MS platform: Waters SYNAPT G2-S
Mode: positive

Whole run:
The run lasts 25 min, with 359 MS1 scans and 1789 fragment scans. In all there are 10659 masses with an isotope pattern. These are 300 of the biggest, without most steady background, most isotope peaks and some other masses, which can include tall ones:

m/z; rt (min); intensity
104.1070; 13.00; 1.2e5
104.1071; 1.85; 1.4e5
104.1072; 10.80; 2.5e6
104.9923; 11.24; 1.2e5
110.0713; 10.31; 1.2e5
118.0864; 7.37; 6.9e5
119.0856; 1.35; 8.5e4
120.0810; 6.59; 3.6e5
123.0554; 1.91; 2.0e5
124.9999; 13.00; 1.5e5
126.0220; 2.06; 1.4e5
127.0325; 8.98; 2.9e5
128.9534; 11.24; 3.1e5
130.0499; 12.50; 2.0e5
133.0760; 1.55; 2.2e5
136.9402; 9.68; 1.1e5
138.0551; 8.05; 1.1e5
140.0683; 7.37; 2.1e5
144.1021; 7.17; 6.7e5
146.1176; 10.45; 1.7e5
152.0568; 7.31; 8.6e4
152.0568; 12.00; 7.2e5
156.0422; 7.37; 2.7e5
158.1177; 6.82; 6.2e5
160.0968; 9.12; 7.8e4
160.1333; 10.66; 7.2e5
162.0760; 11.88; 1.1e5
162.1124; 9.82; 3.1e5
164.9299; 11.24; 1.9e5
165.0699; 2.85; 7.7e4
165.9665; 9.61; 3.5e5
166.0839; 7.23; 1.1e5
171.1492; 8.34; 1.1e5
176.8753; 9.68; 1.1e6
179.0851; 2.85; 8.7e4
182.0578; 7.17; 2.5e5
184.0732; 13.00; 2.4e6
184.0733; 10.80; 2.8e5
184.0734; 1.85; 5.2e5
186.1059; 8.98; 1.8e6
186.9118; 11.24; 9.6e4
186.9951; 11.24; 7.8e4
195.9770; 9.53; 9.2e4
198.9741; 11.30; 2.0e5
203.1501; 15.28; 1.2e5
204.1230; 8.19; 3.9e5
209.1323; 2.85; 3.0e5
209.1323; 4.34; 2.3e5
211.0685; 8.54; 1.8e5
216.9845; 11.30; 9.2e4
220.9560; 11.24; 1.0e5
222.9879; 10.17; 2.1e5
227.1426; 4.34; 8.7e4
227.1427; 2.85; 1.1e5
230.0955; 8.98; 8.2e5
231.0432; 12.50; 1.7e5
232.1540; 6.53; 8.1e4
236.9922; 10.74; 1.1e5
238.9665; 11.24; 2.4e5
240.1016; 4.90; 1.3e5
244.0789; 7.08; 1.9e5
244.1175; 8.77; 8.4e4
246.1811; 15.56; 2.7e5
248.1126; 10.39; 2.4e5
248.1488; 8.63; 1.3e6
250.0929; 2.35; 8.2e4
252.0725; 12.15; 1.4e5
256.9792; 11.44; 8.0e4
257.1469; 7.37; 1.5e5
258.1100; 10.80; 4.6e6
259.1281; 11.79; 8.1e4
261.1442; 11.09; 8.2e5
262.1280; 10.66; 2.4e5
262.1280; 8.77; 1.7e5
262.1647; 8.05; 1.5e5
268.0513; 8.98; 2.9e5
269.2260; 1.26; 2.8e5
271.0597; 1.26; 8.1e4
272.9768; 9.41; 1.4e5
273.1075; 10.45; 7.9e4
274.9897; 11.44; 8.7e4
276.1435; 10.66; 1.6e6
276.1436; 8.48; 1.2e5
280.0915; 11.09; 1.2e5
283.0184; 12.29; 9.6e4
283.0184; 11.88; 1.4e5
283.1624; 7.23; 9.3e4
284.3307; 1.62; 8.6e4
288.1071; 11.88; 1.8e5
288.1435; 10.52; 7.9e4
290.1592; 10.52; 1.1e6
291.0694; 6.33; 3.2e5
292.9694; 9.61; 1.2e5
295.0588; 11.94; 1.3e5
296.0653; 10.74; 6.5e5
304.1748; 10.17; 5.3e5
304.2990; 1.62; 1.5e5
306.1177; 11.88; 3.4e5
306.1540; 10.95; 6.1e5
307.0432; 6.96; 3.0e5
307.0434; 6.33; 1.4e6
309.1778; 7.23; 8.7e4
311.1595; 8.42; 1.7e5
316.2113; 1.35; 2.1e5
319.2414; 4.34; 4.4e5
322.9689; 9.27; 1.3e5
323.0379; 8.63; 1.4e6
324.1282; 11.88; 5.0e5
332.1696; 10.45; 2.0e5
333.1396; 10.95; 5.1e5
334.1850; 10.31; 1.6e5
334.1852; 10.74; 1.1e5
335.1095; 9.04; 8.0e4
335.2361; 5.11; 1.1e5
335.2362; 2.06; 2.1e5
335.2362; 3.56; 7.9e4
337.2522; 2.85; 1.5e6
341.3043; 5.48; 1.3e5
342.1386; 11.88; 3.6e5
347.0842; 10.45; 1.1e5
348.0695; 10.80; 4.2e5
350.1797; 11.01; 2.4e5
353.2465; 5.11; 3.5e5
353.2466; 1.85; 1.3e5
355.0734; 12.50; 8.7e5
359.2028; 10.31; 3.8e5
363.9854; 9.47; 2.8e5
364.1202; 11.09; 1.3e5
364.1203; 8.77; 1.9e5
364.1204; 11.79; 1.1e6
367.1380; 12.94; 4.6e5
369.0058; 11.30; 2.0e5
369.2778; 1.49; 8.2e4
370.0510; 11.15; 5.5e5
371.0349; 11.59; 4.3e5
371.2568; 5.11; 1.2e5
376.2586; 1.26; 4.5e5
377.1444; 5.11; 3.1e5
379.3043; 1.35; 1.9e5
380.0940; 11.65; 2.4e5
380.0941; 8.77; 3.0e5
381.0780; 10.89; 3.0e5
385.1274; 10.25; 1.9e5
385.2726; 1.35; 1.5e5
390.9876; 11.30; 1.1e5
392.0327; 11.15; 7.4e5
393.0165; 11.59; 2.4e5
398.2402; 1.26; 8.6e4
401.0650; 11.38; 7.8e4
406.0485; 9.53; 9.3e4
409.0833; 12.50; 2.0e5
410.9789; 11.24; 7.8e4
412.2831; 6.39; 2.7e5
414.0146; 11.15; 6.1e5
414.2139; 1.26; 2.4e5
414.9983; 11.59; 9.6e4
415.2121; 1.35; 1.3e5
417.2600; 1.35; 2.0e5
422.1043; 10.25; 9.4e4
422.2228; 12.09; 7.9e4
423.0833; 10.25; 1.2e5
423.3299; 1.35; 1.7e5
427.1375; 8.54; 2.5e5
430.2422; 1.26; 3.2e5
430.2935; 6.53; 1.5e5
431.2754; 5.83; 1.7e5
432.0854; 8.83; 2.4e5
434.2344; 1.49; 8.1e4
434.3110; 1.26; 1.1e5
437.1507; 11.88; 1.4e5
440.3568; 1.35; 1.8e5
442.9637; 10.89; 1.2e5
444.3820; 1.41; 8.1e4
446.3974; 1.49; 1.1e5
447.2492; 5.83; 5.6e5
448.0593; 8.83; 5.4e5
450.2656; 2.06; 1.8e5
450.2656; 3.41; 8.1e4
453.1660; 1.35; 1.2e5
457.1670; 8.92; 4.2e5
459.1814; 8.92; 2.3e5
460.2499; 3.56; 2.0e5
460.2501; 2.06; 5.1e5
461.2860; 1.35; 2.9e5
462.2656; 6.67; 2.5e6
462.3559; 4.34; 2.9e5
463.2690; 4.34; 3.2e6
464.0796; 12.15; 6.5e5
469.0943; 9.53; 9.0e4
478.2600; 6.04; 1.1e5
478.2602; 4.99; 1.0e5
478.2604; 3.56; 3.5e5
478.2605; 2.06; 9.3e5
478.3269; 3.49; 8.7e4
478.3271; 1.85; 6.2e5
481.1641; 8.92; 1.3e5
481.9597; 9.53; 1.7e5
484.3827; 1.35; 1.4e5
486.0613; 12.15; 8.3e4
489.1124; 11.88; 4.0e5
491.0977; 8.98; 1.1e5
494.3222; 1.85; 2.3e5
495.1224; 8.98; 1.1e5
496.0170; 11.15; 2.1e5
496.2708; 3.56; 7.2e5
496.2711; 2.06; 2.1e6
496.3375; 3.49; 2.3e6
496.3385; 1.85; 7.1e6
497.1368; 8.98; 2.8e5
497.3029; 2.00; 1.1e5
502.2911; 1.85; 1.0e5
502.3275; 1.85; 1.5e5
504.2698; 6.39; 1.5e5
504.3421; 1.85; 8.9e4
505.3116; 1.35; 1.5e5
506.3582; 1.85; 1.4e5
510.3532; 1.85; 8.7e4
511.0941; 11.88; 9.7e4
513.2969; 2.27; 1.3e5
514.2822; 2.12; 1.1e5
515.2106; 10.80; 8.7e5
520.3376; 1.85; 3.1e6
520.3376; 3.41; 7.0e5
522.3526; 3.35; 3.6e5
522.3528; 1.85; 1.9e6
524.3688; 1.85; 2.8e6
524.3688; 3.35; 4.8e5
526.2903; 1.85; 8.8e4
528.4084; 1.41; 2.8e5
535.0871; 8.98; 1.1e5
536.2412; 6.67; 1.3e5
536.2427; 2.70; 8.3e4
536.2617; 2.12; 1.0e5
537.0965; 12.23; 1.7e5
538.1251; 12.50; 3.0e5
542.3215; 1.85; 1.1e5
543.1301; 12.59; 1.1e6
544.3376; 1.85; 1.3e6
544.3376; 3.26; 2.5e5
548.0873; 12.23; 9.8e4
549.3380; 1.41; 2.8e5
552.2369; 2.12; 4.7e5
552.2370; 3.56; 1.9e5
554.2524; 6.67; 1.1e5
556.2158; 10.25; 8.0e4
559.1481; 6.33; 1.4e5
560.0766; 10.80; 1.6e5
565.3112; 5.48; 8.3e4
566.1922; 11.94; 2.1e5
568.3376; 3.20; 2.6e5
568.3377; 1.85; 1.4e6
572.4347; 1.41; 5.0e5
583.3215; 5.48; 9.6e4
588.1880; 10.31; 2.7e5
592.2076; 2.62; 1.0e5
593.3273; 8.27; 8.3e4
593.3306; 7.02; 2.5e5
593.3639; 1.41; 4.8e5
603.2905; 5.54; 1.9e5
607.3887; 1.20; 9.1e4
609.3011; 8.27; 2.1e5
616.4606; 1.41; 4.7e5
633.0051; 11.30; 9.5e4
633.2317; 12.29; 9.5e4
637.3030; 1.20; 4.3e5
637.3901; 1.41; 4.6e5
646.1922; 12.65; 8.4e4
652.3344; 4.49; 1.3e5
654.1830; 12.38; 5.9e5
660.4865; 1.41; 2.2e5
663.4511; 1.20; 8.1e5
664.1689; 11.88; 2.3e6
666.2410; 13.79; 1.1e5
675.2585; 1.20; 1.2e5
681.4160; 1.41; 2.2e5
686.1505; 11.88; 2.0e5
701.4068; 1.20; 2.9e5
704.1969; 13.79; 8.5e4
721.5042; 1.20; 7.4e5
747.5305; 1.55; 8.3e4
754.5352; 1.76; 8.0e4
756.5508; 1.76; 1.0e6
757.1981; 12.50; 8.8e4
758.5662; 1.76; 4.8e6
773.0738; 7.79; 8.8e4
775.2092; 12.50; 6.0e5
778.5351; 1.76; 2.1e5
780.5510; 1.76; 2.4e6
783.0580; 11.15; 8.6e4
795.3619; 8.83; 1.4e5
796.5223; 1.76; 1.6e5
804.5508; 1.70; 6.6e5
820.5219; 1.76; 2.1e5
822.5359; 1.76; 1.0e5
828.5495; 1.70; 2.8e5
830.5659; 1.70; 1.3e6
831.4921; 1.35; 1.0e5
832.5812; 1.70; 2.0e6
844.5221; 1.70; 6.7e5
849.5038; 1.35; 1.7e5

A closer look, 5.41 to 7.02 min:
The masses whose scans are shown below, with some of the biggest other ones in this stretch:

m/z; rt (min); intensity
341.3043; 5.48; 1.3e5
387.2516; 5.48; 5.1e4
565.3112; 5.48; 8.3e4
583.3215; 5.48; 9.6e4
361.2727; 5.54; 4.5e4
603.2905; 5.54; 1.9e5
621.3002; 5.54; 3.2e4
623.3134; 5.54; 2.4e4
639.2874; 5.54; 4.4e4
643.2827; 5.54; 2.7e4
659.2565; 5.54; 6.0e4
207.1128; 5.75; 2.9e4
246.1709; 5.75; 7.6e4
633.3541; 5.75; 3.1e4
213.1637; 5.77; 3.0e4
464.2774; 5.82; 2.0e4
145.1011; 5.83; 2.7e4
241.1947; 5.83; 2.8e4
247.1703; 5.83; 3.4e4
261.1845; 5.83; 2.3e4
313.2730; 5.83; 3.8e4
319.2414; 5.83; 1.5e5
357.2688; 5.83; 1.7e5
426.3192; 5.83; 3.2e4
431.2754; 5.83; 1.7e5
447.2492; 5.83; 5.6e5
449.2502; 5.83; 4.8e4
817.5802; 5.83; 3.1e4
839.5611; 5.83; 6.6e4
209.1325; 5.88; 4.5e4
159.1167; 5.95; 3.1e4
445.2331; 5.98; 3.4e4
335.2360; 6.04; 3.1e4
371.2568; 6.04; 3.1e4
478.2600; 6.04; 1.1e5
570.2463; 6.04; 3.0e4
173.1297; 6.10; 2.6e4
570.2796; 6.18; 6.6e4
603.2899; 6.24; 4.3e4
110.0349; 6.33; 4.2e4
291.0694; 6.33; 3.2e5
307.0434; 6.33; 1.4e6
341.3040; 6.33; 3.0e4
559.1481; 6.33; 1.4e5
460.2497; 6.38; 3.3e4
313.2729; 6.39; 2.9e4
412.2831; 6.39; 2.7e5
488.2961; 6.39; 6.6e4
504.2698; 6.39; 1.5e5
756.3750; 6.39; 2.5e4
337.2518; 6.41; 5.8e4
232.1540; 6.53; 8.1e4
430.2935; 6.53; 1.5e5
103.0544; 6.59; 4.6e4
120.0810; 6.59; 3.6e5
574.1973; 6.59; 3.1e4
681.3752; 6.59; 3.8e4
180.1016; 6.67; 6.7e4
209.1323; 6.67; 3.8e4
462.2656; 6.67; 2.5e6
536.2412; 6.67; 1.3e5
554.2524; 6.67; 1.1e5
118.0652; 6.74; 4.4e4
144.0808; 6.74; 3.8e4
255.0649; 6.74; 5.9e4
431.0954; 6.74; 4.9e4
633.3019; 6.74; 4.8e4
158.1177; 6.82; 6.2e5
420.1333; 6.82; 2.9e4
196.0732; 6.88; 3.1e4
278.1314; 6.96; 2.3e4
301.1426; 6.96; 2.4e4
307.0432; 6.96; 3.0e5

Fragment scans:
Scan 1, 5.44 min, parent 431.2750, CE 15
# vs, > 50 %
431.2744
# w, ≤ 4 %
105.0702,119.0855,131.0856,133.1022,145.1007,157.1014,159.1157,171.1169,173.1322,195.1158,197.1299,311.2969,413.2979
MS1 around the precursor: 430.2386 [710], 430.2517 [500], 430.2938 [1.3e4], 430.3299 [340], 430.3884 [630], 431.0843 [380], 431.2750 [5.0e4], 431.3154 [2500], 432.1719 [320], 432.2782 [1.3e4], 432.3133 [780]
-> Ion formula probably C24H40NaO5+.

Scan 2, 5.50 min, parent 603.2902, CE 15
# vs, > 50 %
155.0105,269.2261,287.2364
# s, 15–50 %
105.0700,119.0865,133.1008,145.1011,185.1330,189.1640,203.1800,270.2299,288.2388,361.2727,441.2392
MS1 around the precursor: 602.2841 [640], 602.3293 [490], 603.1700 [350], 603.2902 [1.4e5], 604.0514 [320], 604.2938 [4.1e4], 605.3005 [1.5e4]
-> Ion formula probably C29H48O11P+. Estimated probability 0.73.
Annotated peaks:
441.2392 = C23H38O6P+ loss of C6H10O5
361.2727 = C23H37O3+
287.2364 = C20H31O+
269.2261 = C20H29+
203.1800 = C15H23+
189.1640 = C14H21+
185.1330 = C14H17+
155.0105 = C3H8O5P+
145.1011 = C11H13+
133.1008 = C10H13+
119.0865 = C9H11+
105.0700 = C8H9+

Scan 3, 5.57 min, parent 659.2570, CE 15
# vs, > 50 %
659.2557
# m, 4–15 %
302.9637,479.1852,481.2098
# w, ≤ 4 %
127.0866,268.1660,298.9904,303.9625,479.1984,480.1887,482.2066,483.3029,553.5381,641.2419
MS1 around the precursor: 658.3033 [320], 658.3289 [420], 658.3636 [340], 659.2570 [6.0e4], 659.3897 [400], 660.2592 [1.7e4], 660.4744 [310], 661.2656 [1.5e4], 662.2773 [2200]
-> Probably LPI 20:4, C29H49O12P, as [M+K]+. Another ion of the same compound would help confirm this. Estimated probability 0.78.
Annotated peaks:
659.2557 = C29H49KO12P+ (precursor)
479.1984 = C23H37KO6P+ loss of C6H12O6
479.1852 = C26H32KO6+
268.1660 = C15H24O4+•

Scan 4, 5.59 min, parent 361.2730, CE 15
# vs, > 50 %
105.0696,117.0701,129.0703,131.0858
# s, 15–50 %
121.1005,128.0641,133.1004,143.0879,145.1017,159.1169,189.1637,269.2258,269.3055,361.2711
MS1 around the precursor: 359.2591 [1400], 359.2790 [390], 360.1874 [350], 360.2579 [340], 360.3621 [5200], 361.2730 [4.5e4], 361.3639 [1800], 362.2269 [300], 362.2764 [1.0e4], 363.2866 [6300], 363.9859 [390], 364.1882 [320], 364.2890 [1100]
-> Elutes with scan 2, which has this ion among its fragments, so it may be a piece broken off in the ion source. Without that clue: The ion is C23H37O3+. Estimated probability 1.00.
Annotated peaks:
361.2711 = C23H37O3+ (precursor)
269.2258 = C20H29+ loss of C3H8O3
189.1637 = C14H21+ loss of C9H16O3
159.1169 = C12H15+
145.1017 = C11H13+
133.1004 = C10H13+
131.0858 = C10H11+
129.0703 = C10H9+
121.1005 = C9H13+
117.0701 = C9H9+
105.0696 = C8H9+

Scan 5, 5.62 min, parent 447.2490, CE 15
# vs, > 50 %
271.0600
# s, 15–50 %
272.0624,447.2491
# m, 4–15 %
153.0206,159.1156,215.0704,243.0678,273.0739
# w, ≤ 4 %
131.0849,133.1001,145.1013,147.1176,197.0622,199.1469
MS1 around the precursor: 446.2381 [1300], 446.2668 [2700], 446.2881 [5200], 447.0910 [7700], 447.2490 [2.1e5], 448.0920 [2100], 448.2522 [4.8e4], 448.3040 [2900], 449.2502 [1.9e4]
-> Appears at about the same time as scan 1, and together they fit one molecule, C24H40O5, as [M+Na]+ there and [M+K]+ here. So this ion is probably C24H40KO5+.

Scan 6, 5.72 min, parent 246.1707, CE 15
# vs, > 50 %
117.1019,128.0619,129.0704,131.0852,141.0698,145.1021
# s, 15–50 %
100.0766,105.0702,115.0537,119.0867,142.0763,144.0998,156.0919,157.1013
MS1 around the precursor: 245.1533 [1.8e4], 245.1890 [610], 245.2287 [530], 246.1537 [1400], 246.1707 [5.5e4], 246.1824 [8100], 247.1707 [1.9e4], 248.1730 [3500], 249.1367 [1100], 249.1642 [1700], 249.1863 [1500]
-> Ion formula probably C12H24NO4+. A better scan would help confirm this.

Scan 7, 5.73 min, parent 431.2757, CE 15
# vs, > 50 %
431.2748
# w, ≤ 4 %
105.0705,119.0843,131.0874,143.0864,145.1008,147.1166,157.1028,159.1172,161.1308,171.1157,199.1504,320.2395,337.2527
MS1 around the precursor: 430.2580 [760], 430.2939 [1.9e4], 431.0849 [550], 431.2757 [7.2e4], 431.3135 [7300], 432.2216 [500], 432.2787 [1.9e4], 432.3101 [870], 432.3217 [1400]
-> Ion formula probably C24H40NaO5+. Estimated probability 0.88.
Annotated peaks:
431.2748 = C24H40NaO5+ (precursor)
337.2527 = C24H33O+
159.1172 = C12H15+
147.1166 = C11H15+
145.1008 = C11H13+
143.0864 = C11H11+
105.0705 = C8H9+

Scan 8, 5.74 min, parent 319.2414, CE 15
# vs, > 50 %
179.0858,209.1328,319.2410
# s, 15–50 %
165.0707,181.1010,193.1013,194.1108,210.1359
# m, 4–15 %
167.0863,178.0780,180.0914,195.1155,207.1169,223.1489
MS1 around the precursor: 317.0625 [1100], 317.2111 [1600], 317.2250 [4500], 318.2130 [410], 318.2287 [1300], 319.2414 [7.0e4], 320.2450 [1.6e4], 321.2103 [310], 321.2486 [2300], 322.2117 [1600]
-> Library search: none. Formula candidates: C24H31+ 0.78. Assuming C24H31+: peaks explained: 223.1489 C17H19+, 209.1328 C16H17+, 207.1169 C16H15+, 193.1013 C15H13+, 181.1010 C14H13+, 179.0858 C14H11+, 167.0863 C13H11+, 165.0707 C13H9+.

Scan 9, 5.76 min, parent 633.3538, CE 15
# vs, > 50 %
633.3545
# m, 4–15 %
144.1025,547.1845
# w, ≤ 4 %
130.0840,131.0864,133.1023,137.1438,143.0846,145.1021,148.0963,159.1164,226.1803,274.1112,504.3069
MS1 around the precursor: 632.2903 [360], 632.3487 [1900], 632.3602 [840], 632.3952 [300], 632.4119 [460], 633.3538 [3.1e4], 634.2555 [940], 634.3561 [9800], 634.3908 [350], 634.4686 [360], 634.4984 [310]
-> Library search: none. No formula scored well. Fragments with one fitting formula: 159.1164 C12H15+, 148.0963 C6H14NO3+, 145.1021 C11H13+, 144.1025 C7H14NO2+, 143.0846 C11H11+, 131.0864 C10H11+.

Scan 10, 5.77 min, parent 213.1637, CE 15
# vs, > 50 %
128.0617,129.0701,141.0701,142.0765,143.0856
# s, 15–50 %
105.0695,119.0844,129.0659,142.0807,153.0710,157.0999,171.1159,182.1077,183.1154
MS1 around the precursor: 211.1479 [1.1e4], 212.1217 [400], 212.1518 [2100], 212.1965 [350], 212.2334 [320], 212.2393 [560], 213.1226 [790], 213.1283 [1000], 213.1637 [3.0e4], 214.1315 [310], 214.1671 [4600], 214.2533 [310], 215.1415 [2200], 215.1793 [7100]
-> Ion formula probably C16H21+. Estimated probability 0.78.
Annotated peaks:
171.1159 = C13H15+ loss of C3H6
143.0856 = C11H11+ loss of C5H10
141.0701 = C11H9+ loss of C5H12
129.0701 = C10H9+ loss of C6H12
128.0617 = C10H8+•
105.0695 = C8H9+ loss of C8H12

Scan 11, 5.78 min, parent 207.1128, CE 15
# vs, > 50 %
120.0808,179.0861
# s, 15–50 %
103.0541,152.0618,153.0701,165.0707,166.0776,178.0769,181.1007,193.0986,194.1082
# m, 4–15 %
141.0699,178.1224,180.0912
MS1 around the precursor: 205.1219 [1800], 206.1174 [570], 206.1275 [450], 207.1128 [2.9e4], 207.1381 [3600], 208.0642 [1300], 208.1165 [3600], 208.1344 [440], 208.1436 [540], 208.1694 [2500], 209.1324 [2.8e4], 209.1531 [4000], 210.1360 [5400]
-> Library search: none. No formula scored well. Fragments with one fitting formula: 141.0699 C11H9+, 120.0808 C8H10N+, 103.0541 C8H7+. Often a marker: 120.0808 (phenylalanine immonium); isomers are possible.

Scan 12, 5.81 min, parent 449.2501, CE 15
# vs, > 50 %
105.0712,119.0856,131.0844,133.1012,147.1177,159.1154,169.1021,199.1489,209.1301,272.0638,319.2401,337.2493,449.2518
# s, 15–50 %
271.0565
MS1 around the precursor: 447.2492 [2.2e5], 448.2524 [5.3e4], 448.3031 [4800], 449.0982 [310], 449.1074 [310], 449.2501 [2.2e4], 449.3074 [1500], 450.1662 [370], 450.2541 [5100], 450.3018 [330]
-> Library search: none. Formula candidates: C23H38NaO7+ 0.09. Fragments with one fitting formula: 169.1021 C13H13+, 147.1177 C11H15+, 133.1012 C10H13+, 119.0856 C9H11+.

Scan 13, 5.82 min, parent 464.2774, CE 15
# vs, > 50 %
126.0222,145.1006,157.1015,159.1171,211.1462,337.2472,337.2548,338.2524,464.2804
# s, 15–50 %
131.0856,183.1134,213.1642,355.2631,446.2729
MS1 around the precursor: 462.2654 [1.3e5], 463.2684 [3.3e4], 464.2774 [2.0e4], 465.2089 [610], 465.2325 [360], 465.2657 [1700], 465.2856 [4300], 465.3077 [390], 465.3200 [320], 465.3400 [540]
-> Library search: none. No formula scored well. Fragments with one fitting formula: 159.1171 C12H15+, 157.1015 C12H13+, 145.1006 C11H13+, 131.0856 C10H11+.

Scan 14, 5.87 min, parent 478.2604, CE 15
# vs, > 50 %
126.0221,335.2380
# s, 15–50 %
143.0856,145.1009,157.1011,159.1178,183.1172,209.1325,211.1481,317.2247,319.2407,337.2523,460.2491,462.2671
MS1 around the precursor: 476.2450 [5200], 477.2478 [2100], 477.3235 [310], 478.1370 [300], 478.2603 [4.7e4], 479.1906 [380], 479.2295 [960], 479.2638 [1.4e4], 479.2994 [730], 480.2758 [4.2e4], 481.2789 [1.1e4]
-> Likely CC(CCC(=O)NCCS(=O)(=O)O)C1CCC2C3C(O)CC4CC(=O)CCC4(C)C3CC(O)C12C or a close isomer (C26H43NO7S, [M+H-2H2O]+). Estimated probability 0.71. Class: Steroids and steroid derivatives.
Annotated peaks:
460.2491 = C26H38NO4S+ loss of H2O
337.2523 = C24H33O+ loss of C2H7NO4S
335.2380 = C24H31O+
319.2407 = C24H31+
317.2247 = C24H29+
211.1481 = C16H19+
209.1325 = C16H17+
183.1172 = C14H15+
159.1178 = C12H15+
157.1011 = C12H13+
145.1009 = C11H13+
143.0856 = C11H11+
126.0221 = C2H8NO3S+

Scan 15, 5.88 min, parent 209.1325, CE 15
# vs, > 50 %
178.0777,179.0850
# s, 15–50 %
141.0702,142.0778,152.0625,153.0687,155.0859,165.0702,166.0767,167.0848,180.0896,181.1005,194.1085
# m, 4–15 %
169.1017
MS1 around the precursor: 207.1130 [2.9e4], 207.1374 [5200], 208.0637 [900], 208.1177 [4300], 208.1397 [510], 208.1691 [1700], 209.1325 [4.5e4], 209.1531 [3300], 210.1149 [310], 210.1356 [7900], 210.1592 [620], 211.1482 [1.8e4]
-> Ion formula probably C16H17+. The call may need more than this one scan. Estimated probability 0.84.
Annotated peaks:
194.1085 = C15H14+•
181.1005 = C14H13+ loss of C2H4
179.0850 = C14H11+ loss of C2H6
169.1017 = C13H13+ loss of C3H4
167.0848 = C13H11+ loss of C3H6
165.0702 = C13H9+ loss of C3H8
155.0859 = C12H11+ loss of C4H6
152.0625 = C12H8+•
142.0778 = C11H10+•
141.0702 = C11H9+ loss of C5H8

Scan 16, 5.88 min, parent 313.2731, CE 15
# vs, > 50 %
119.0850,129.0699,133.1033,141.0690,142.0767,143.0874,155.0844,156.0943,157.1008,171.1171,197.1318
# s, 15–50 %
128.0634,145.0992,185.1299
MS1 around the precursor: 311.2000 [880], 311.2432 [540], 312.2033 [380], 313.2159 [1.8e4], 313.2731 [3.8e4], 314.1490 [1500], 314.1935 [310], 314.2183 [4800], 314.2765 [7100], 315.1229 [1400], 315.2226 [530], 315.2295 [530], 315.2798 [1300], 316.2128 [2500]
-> Ion formula probably C19H37O3+. The call may need more than this one scan.

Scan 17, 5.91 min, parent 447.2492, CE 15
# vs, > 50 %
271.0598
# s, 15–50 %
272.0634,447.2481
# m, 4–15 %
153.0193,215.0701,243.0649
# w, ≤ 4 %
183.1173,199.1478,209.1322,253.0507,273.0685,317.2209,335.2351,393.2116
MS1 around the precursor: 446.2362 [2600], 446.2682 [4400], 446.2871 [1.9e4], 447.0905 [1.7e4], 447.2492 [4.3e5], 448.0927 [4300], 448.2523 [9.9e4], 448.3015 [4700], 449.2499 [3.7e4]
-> This mass peaks at the same time as that of scan 1, and together they fit one molecule, C24H40O5, as [M+Na]+ there and [M+K]+ here. So this ion is probably C24H40KO5+.

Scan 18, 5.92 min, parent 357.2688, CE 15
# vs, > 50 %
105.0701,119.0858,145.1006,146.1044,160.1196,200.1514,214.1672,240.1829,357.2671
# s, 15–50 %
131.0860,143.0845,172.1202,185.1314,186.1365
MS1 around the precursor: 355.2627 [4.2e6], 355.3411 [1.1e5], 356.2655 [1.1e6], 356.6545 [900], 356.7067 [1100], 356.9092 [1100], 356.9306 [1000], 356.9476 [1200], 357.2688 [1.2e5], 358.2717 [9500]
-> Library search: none. No formula scored well. Fragments with one fitting formula: 145.1006 C11H13+, 131.0860 C10H11+, 119.0858 C9H11+, 105.0701 C8H9+.

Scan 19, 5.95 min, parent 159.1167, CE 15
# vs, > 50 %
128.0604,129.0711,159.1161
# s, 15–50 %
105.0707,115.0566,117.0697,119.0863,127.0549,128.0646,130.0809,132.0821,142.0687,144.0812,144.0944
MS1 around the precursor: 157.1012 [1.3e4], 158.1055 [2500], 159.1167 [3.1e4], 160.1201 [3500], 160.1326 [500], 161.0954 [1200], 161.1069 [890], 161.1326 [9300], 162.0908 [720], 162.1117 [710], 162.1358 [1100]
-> The ion is C12H15+. A better scan would help confirm this. Much of the strong signal is not assigned to this ion.

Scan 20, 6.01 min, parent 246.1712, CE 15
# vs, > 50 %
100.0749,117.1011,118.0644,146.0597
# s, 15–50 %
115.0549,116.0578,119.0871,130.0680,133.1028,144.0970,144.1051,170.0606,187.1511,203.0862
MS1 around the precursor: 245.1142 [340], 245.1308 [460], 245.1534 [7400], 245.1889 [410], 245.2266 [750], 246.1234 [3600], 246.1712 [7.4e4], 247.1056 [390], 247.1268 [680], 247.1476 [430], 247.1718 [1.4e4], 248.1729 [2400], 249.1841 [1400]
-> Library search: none. No formula scored well.

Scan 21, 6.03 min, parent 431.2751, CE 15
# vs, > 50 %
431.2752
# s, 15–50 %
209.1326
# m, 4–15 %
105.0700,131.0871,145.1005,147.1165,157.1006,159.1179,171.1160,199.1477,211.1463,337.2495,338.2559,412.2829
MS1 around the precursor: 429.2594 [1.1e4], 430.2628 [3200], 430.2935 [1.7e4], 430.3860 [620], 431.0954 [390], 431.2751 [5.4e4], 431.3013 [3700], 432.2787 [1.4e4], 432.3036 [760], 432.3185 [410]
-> Ion formula probably C24H40NaO5+. A better scan would help confirm this. Estimated probability 0.85.
Annotated peaks:
431.2752 = C24H40NaO5+ (precursor)
337.2495 = C22H34NaO+ loss of C2H6O4
209.1326 = C16H17+
199.1477 = C15H19+
171.1160 = C13H15+
157.1006 = C12H13+
147.1165 = C11H15+
145.1005 = C11H13+
105.0700 = C8H9+

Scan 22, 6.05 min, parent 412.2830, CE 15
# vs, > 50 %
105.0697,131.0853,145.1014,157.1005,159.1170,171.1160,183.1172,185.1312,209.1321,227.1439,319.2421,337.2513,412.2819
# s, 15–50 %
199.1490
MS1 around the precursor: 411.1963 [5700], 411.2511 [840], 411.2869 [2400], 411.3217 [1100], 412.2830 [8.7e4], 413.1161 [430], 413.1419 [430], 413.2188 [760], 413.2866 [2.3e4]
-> Likely formula C26H41NO5 ([M+H-2H2O]+, ion C26H38NO3+). Estimated probability 0.85. Class: Steroids and steroid derivatives.
Annotated peaks:
412.2819 = C26H38NO3+ (precursor)
337.2513 = C24H33O+ loss of C2H5NO2
319.2421 = C24H31+ loss of C2H7NO3
227.1439 = C16H19O+ loss of C10H19NO2
209.1321 = C16H17+
199.1490 = C15H19+
183.1172 = C14H15+
171.1160 = C13H15+
159.1170 = C12H15+
157.1005 = C12H13+
145.1014 = C11H13+
131.0853 = C10H11+
105.0697 = C8H9+

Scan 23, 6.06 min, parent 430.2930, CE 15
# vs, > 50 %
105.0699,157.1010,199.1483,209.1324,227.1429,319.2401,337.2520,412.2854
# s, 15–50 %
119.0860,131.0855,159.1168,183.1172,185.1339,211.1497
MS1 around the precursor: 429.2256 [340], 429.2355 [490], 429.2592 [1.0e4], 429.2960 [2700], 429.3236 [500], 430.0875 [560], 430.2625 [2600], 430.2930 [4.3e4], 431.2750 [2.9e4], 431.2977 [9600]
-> The ion is C26H40NO4+. Estimated probability 1.00. Class: Steroids and steroid derivatives.
Annotated peaks:
412.2854 = C26H38NO3+ loss of H2O
337.2520 = C24H33O+ loss of C2H7NO3
319.2401 = C24H31+
227.1429 = C16H19O+
209.1324 = C16H17+
199.1483 = C15H19+
183.1172 = C14H15+
159.1168 = C12H15+
157.1010 = C12H13+
131.0855 = C10H11+
119.0860 = C9H11+
105.0699 = C8H9+

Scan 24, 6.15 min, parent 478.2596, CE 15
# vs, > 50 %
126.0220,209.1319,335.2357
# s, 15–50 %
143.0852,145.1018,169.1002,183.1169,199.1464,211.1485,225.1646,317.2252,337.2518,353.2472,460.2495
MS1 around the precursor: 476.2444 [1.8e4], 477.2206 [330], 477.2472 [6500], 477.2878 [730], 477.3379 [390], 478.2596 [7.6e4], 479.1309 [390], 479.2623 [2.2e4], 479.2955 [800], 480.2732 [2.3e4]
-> The ion is C26H40NO5S+. Estimated probability 1.00. Class: Steroids and steroid derivatives.
Annotated peaks:
460.2495 = C26H38NO4S+ loss of H2O
353.2472 = C24H33O2+ loss of C2H7NO3S
337.2518 = C24H33O+ loss of C2H7NO4S
335.2357 = C24H31O+
317.2252 = C24H29+
225.1646 = C17H21+
211.1485 = C16H19+
209.1319 = C16H17+
183.1169 = C14H15+
169.1002 = C13H13+
145.1018 = C11H13+
143.0852 = C11H11+
126.0220 = C2H8NO3S+

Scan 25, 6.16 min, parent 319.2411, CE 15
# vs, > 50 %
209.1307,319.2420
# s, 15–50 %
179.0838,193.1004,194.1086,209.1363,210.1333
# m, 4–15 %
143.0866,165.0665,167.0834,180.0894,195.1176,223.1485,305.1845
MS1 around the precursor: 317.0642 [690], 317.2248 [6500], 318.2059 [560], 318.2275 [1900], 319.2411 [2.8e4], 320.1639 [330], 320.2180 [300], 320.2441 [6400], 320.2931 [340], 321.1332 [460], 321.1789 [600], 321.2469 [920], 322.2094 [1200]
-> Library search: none. No formula scored well.

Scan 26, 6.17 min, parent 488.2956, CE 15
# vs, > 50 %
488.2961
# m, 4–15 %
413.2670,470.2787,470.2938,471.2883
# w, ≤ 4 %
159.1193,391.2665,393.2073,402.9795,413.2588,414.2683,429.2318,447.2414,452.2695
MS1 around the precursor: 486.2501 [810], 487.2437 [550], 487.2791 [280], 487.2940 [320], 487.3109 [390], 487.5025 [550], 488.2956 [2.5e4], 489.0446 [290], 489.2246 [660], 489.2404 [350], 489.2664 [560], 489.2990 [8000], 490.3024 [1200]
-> Ion formula probably C26H43NNaO6+. The call may need more than this one scan.

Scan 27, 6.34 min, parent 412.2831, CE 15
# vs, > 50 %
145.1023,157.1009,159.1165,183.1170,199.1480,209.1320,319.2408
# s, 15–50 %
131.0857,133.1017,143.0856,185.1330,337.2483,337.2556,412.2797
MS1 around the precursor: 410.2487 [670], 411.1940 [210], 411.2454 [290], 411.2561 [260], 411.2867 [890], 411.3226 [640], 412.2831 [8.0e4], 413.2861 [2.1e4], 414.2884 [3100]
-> Ion formula probably C26H38NO3+. Estimated probability 0.77.
Annotated peaks:
319.2408 = C24H31+ loss of C2H7NO3
209.1320 = C16H17+
199.1480 = C15H19+
185.1330 = C14H17+
183.1170 = C14H15+
159.1165 = C12H15+
157.1009 = C12H13+
143.0856 = C11H11+
133.1017 = C10H13+
131.0857 = C10H11+

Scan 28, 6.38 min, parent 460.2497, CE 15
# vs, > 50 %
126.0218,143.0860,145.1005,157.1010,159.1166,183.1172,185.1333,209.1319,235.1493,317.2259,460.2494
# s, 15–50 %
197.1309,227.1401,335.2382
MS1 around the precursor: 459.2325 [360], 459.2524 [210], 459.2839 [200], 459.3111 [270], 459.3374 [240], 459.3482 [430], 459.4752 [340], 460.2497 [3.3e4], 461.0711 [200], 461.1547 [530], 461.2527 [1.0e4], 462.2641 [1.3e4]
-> Ion formula probably C26H38NO4S+. Another ion of the same compound would help confirm this. Estimated probability 0.58.
Annotated peaks:
460.2494 = C26H38NO4S+ (precursor)
335.2382 = C24H31O+ loss of C2H7NO3S
317.2259 = C24H29+
235.1493 = C18H19+
209.1319 = C16H17+
185.1333 = C14H17+
183.1172 = C14H15+
159.1166 = C12H15+
157.1010 = C12H13+
145.1005 = C11H13+
143.0860 = C11H11+
126.0218 = C2H8NO3S+

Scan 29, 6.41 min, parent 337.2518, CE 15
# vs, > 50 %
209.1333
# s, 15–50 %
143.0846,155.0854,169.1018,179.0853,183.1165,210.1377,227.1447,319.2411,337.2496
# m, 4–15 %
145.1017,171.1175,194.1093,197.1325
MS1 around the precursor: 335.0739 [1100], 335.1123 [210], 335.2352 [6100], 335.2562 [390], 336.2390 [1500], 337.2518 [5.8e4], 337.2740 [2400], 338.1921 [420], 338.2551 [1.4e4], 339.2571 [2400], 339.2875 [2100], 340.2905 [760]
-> The ion is C24H33O+. May be an in-source fragment. Estimated probability 0.95.
Annotated peaks:
337.2496 = C24H33O+ (precursor)
319.2411 = C24H31+ loss of H2O
209.1333 = C16H17+ loss of C8H16O
197.1325 = C15H17+ loss of C9H16O
194.1093 = C15H14+•
183.1165 = C14H15+ loss of C10H18O
179.0853 = C14H11+ loss of C10H22O
171.1175 = C13H15+ loss of C11H18O
169.1018 = C13H13+ loss of C11H20O
155.0854 = C12H11+ loss of C12H22O
145.1017 = C11H13+ loss of C13H20O
143.0846 = C11H11+ loss of C13H22O

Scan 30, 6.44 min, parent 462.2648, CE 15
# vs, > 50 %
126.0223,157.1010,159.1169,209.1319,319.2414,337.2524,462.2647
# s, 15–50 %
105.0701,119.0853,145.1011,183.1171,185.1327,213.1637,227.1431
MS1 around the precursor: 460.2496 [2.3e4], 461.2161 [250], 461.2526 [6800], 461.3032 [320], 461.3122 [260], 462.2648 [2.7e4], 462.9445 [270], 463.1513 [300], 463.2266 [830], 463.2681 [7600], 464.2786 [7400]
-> Ion formula probably C26H40NO4S+. Estimated probability 0.64.
Annotated peaks:
462.2647 = C26H40NO4S+ (precursor)
337.2524 = C24H33O+ loss of C2H7NO3S
319.2414 = C24H31+
227.1431 = C16H19O+
213.1637 = C16H21+
209.1319 = C16H17+
185.1327 = C14H17+
183.1171 = C14H15+
159.1169 = C12H15+
157.1010 = C12H13+
145.1011 = C11H13+
126.0223 = C2H8NO3S+
119.0853 = C9H11+
105.0701 = C8H9+

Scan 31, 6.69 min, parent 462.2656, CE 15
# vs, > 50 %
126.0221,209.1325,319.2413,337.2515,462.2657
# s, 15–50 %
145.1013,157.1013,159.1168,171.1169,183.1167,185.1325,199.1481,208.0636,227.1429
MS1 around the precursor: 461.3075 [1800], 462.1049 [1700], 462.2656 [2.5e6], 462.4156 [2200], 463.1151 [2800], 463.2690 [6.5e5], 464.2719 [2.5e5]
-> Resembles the [M+H-2H2O]+ spectrum of Taurodeoxycholic acid (CC(CCC(=O)NCCS(=O)(=O)O)C1CCC2C3CCC4CC(O)CCC4(C)C3CC(O)C12C, m/z 464.2829); the precursor differs by -H2. Ion formula C26H40NO4S+. The link is tentative.
Annotated peaks:
462.2657 = C26H40NO4S+ (precursor)
337.2515 = C24H33O+ loss of C2H7NO3S
319.2413 = C24H31+
227.1429 = C16H19O+
209.1325 = C16H17+
208.0636 = C7H14NO4S+
199.1481 = C15H19+
185.1325 = C14H17+
183.1167 = C14H15+
171.1169 = C13H15+
159.1168 = C12H15+
157.1013 = C12H13+
145.1013 = C11H13+
126.0221 = C2H8NO3S+

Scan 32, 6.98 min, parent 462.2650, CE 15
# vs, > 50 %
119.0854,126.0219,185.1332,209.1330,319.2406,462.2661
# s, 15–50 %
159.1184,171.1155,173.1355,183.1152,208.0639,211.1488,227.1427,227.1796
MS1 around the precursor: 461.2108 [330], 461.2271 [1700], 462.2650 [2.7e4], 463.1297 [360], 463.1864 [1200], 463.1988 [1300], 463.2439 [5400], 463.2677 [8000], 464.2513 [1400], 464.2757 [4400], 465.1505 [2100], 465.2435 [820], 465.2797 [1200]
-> Ion formula probably C26H40NO4S+. Estimated probability 0.53.
Annotated peaks:
462.2661 = C26H40NO4S+ (precursor)
319.2406 = C24H31+
227.1796 = C17H23+
227.1427 = C16H19O+
211.1488 = C16H19+
209.1330 = C16H17+
208.0639 = C7H14NO4S+
185.1332 = C14H17+
173.1355 = C10H21S+
126.0219 = C2H8NO3S+
119.0854 = C9H11+

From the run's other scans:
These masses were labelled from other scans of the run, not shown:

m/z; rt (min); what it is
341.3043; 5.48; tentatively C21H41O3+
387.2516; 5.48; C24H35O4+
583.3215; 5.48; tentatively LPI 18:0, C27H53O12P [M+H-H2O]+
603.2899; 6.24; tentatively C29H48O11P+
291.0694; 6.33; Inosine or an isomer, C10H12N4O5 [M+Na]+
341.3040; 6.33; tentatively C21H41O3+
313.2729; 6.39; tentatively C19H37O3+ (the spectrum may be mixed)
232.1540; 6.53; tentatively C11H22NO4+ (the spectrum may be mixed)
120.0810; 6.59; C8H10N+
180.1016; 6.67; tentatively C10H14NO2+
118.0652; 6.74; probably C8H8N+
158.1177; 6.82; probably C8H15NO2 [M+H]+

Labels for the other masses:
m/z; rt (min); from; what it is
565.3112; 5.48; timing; probably [M+H-2H2O]+ of the molecule that gives 583.3215 (tentatively LPI 18:0)
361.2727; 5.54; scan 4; C23H37O3+
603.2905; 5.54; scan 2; tentatively C29H48O11P+
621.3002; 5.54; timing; probably [M+H]+ of the molecule that gives 659.2565 (likely LPI 20:4)
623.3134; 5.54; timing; probably [M+Na]+ of the molecule that gives 583.3215 (tentatively LPI 18:0)
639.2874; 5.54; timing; probably [M+K]+ of the molecule that gives 583.3215 (tentatively LPI 18:0)
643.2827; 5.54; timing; probably [M+Na]+ of the molecule that gives 659.2565 (likely LPI 20:4)
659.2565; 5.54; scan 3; likely LPI 20:4, C29H49O12P [M+K]+
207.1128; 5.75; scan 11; not assigned
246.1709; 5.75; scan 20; not assigned
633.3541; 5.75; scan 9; not assigned
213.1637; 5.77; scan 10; tentatively C16H21+
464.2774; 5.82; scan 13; not assigned
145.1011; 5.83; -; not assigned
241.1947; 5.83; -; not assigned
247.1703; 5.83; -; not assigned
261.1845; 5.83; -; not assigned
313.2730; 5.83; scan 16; tentatively C19H37O3+
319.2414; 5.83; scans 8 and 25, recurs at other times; not assigned (perhaps background, or a peak's tail)
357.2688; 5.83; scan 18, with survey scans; probably an isotope peak of 355.2627
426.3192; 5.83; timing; probably [M+NH4]+ of the molecule that gives 447.2492 (tentatively C24H40O5)
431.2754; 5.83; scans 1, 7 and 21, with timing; probably [M+Na]+ of the molecule that gives 447.2492 (tentatively C24H40O5)
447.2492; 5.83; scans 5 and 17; tentatively C24H40KO5+ (the spectrum may be mixed), which with 431.2754, 426.3192, 817.5802 and 839.5611 fits [M+K]+ of C24H40O5
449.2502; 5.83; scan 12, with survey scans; probably an isotope peak of 447.2492
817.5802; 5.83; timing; probably [2M+H]+ of the molecule that gives 447.2492 (tentatively C24H40O5)
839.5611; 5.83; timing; probably [2M+Na]+ of the molecule that gives 447.2492 (tentatively C24H40O5)
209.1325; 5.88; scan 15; tentatively C16H17+
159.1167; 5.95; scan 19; probably C12H15+ (the spectrum may be mixed)
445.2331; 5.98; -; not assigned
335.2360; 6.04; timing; probably an in-source fragment of the molecule that gives 478.2600 (C26H43NO7S)
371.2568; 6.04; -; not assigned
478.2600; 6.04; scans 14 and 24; likely CC(CCC(=O)NCCS(=O)(=O)O)C1CCC2C3C(O)CC4CC(=O)CCC4(C)C3CC(O)C12C or an isomer, C26H43NO7S [M+H-2H2O]+
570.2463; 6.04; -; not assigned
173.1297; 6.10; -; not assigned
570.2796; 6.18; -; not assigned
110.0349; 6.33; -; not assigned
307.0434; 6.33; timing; probably [M+K]+ of the molecule that gives 291.0694 (Inosine or an isomer)
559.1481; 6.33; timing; probably [2M+Na]+ of the molecule that gives 291.0694 (Inosine or an isomer)
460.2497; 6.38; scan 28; tentatively C26H38NO4S+
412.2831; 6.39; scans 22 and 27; probably C26H41NO5 [M+H-2H2O]+
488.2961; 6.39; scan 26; tentatively C26H43NNaO6+
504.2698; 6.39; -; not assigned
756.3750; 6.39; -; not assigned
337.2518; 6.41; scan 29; probably C24H33O+
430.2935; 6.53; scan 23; C26H40NO4+
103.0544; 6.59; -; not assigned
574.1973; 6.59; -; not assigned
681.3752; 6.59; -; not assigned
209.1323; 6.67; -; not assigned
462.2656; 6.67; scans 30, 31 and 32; tentatively C26H40NO4S+
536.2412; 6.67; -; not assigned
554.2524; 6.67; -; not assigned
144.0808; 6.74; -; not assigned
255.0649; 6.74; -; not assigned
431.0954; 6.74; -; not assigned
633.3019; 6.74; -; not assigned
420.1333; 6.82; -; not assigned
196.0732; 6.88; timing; probably [M+K]+ of the molecule that gives 158.1177 (C8H15NO2)
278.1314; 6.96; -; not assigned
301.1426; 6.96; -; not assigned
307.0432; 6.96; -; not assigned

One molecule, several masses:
- At 5.48 min, 4 masses probably come from one molecule, tentatively LPI 18:0 (C27H53O12P): 583.3215 [M+H-H2O]+, 623.3134 [M+Na]+, 639.2874 [M+K]+ and 565.3112 [M+H-2H2O]+.
- At 5.54 min, 3 masses probably come from one molecule, likely LPI 20:4 (C29H49O12P): 659.2565 [M+K]+, 621.3002 [M+H]+ and 643.2827 [M+Na]+.
- At 5.83 min, 5 masses probably come from one molecule, C24H40O5: 447.2492 [M+K]+, 431.2754 [M+Na]+, 426.3192 [M+NH4]+, 817.5802 [2M+H]+ and 839.5611 [2M+Na]+.
- At 6.04 min, 2 masses probably come from one molecule, likely CC(CCC(=O)NCCS(=O)(=O)O)C1CCC2C3C(O)CC4CC(=O)CCC4(C)C3CC(O)C12C or an isomer (C26H43NO7S): 478.2600 [M+H-2H2O]+ and 335.2360 fragment.
- At 6.33 min, 3 masses probably come from one molecule, Inosine or an isomer (C10H12N4O5): 291.0694 [M+Na]+, 307.0434 [M+K]+ and 559.1481 [2M+Na]+.
- At 6.82 min, 2 masses probably come from one molecule, C8H15NO2: 158.1177 [M+H]+ and 196.0732 [M+K]+.